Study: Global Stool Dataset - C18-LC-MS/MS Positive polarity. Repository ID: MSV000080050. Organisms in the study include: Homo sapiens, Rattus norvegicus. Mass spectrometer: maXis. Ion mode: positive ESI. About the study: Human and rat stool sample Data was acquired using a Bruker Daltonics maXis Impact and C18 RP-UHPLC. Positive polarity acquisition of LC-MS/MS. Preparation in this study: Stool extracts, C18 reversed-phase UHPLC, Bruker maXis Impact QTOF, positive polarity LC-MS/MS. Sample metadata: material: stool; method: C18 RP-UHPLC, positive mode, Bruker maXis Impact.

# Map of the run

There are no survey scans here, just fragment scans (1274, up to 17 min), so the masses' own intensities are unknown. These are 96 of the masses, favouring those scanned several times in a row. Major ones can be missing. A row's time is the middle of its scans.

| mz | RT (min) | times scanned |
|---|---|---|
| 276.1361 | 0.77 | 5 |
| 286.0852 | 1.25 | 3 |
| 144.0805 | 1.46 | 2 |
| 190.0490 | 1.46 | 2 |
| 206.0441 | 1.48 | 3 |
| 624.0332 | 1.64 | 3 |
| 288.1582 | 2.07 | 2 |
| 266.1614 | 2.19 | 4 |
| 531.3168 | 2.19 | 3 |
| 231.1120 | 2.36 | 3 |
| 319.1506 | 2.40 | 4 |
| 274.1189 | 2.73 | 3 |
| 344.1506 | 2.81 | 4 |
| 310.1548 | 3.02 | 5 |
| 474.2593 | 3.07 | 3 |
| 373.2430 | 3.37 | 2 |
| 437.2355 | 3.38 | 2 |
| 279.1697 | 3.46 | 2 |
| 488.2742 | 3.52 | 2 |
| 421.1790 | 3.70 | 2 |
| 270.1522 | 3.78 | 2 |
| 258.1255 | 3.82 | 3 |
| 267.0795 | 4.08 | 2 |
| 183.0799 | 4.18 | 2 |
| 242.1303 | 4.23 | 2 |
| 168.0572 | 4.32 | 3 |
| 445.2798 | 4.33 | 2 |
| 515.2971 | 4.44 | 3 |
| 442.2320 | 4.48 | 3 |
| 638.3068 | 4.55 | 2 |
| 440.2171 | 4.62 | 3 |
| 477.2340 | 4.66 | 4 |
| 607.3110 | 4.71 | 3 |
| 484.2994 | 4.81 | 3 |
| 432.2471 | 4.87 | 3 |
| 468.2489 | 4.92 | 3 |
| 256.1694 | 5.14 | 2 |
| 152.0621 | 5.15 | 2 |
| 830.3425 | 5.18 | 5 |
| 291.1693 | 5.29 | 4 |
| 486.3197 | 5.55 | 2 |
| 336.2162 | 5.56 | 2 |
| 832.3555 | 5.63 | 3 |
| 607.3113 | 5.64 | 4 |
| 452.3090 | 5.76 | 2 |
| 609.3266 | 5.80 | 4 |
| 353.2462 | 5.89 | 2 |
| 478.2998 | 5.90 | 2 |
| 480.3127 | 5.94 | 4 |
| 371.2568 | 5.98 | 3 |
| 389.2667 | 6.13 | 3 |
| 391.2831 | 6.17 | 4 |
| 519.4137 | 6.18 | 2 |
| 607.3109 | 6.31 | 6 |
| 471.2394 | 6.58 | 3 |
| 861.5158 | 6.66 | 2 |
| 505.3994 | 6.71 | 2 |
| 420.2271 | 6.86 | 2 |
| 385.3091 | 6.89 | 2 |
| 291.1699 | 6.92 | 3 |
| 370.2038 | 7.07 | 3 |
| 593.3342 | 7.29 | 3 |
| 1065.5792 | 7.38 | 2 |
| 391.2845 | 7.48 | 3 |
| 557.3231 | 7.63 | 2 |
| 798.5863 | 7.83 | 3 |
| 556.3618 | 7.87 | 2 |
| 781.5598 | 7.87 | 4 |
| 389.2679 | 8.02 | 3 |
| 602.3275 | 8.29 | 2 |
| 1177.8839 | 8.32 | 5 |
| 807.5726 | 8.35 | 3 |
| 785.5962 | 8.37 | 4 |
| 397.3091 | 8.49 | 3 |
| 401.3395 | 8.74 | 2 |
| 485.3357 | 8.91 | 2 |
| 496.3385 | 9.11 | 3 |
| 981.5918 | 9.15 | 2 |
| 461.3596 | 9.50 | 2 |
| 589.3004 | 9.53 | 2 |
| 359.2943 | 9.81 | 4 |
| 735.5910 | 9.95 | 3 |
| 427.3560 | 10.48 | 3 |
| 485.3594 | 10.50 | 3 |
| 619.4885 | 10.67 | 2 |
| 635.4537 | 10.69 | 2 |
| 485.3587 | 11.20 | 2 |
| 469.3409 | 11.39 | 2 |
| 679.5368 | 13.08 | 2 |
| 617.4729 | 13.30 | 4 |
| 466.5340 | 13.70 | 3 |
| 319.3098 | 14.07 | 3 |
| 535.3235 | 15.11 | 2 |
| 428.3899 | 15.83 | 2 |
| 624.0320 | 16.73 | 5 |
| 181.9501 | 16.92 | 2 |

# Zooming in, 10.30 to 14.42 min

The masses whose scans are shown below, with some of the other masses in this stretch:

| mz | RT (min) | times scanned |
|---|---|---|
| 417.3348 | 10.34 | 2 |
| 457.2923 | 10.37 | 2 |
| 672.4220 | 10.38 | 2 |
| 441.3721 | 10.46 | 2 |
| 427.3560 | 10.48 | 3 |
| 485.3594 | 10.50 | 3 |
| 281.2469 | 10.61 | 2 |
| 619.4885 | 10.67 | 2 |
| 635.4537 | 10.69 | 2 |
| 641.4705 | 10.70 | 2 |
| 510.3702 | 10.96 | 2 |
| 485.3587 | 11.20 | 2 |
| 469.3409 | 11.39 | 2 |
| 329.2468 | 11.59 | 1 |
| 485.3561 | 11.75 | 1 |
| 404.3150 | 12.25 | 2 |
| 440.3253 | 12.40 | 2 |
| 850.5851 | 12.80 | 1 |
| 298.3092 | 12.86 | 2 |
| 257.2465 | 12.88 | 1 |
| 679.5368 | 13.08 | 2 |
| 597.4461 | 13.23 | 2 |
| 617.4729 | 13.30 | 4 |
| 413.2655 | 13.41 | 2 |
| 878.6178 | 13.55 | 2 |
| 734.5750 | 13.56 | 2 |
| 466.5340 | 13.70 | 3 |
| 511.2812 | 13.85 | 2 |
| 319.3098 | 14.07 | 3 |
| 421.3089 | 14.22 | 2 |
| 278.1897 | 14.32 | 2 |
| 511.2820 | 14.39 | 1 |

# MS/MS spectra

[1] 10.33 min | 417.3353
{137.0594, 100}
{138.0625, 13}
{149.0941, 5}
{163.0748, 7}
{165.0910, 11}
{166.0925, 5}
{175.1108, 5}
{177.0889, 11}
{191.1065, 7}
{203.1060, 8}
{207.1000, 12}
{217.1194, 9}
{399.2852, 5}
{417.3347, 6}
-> Ion formula probably C27H45O3+. Estimated probability 0.88.
Peaks: 137.0594: C8H9O2+ | 163.0748: C10H11O2+ | 165.0910: C10H13O2+ | 175.1108: C12H15O+ | 191.1065: C12H15O2+ | 203.1060: C13H15O2+ | 207.1000: C12H15O3+

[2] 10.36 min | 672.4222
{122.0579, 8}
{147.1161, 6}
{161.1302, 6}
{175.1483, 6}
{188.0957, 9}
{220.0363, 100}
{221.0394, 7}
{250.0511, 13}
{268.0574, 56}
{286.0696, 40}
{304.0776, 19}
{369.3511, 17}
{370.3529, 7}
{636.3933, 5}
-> Ion formula probably C35H63NO9P+. Estimated probability 0.66.
Peaks: 147.1161: C11H15+ | 175.1483: C13H19+ | 220.0363: C7H11NO5P+ | 268.0574: C8H15NO7P+ | 286.0696: C15H12NO5+ | 304.0776: C8H19NO9P+ | 369.3511: C27H45+

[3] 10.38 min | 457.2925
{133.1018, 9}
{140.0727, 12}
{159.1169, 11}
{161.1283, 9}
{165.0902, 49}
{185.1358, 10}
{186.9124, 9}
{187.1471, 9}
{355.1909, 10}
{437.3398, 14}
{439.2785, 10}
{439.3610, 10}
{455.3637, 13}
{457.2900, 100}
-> Ion formula probably C28H41O5+.

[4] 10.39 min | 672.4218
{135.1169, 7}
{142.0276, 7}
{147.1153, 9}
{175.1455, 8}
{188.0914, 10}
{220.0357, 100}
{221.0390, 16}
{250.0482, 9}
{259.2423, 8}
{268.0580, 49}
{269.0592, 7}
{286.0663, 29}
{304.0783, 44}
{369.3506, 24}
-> Ion formula probably C35H63NO9P+. Estimated probability 0.66.
Peaks: 135.1169: C10H15+ | 147.1153: C11H15+ | 188.0914: C8H14NO4+ | 220.0357: C7H11NO5P+ | 250.0482: C15H8NO3+ | 259.2423: C19H31+ | 286.0663: C8H17NO8P+ | 369.3506: C27H45+

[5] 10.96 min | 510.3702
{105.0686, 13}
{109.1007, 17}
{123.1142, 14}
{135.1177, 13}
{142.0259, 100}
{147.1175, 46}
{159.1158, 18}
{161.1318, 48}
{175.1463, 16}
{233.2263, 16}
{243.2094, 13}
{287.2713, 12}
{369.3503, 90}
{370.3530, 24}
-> Likely formula C29H52NO4P ([M+H]+, ion C29H53NO4P+). Estimated probability 0.73.
Ranked candidates for C29H52NO4P [M+H]+: 0.22 CC(C)CCCC(C)C1CCC2C3CC=C4CC(OP(=O)(O)OCCN)CCC4(C)C3CCC12C | 0.04 CC(C)CCCC(C)C1CCC2C3CC=C4CC(NCCOP(=O)(O)O)CCC4(C)C3CCC12C (in silico) | 0.74 something else
Peaks: 105.0686: C8H9+ | 109.1007: C8H13+ | 142.0259: C2H9NO4P+ | 159.1158: C12H15+ | 161.1318: C12H17+ | 175.1463: C13H19+ | 233.2263: C17H29+ | 243.2094: C18H27+ | 287.2713: C21H35+ | 369.3503: C27H45+

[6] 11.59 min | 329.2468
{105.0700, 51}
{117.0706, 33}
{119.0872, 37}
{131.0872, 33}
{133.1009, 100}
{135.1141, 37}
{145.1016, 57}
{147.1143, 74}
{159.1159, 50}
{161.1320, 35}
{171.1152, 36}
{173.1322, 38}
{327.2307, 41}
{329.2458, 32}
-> Composition C22H33O2+; not identified further. This scan alone may not settle the call.

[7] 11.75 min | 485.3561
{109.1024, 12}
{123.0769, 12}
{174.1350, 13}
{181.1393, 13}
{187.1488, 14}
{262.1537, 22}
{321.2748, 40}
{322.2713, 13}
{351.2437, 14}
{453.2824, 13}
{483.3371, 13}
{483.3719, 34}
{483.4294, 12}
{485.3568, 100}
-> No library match. No formula scored well.

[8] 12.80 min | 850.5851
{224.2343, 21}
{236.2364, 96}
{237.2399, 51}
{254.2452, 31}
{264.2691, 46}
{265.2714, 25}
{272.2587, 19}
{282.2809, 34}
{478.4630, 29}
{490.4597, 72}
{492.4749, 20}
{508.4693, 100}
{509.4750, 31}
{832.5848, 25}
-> Tentatively the lipid Hex2Cer 32:1;O3 (C44H83NO14, [M+H]+). Estimated probability 0.81.
Peaks: 236.2364: C16H30N+ | 254.2452: C16H32NO+ | 264.2691: C18H34N+ | 272.2587: C16H34NO2+ | 490.4597: C32H60NO2+ | 492.4749: C32H62NO2+ | 508.4693: C32H62NO3+

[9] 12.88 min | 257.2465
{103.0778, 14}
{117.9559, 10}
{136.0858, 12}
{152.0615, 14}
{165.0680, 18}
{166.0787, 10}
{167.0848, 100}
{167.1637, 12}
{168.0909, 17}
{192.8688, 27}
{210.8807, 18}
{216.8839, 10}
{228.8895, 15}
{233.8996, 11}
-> Ion formula probably C16H33O2+. Much of the strong signal is not assigned to this ion.

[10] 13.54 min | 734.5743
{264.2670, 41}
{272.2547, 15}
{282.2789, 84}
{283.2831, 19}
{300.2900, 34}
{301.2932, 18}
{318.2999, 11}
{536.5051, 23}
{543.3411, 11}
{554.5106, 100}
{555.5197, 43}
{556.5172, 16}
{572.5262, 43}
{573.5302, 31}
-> Likely formula C40H79NO10 ([M+H]+, ion C40H80NO10+). Estimated probability 0.99.
Peaks: 264.2670: C18H34N+ | 282.2789: C18H36NO+ | 300.2900: C18H38NO2+ | 318.2999: C18H40NO3+ | 554.5106: C34H68NO4+

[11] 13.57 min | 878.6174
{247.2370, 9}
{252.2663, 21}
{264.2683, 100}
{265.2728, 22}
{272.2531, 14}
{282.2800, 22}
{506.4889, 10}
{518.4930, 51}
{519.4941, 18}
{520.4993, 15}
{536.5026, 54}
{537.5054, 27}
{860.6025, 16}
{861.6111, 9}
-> Tentatively the lipid Hex2Cer 34:1;O3 (C46H87NO14, [M+H]+). Estimated probability 0.86.
Peaks: 252.2663: C17H34N+ | 264.2683: C18H34N+ | 506.4889: C33H64NO2+ | 518.4930: C34H64NO2+ | 536.5026: C34H66NO3+ | 860.6025: C46H86NO13+ (H2O lost)

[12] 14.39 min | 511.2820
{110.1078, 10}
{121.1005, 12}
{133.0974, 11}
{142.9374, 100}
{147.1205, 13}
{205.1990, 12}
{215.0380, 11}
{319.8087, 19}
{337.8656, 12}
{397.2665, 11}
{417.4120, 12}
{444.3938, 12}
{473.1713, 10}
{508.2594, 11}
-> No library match. No formula scored well. Low-mass fragments fit 121.1005 C9H13+.

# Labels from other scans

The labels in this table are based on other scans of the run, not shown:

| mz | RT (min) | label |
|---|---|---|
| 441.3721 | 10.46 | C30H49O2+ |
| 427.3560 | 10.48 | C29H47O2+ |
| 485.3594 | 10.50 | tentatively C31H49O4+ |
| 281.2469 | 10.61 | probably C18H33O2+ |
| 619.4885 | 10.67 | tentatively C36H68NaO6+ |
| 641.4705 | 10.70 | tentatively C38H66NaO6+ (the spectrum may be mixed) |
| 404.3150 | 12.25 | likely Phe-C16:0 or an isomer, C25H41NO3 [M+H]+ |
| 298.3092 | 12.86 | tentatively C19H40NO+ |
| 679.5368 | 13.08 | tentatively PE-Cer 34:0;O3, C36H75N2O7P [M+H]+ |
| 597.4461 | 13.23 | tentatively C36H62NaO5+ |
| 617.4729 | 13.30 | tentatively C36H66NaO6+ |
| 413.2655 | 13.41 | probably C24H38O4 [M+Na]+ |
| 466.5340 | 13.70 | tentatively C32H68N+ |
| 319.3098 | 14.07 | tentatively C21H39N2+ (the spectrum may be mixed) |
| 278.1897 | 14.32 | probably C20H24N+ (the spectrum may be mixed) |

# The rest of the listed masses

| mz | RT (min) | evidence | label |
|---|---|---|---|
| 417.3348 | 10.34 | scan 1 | tentatively C27H45O3+ |
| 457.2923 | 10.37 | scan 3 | tentatively C28H41O5+ |
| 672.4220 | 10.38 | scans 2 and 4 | tentatively C35H63NO9P+ |
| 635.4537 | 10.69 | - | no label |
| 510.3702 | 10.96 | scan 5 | probably C29H52NO4P [M+H]+ |
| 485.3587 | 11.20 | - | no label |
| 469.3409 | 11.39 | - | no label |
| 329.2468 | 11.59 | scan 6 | probably C22H33O2+ |
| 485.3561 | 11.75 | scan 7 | no label |
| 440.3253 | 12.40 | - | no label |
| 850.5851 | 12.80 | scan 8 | tentatively Hex2Cer 32:1;O3, C44H83NO14 [M+H]+ |
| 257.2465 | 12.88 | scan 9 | tentatively C16H33O2+ (the spectrum may be mixed) |
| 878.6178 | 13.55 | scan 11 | tentatively Hex2Cer 34:1;O3, C46H87NO14 [M+H]+ |
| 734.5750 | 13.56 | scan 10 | probably C40H79NO10 [M+H]+ |
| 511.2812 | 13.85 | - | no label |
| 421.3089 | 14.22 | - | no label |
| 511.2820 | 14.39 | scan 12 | no label |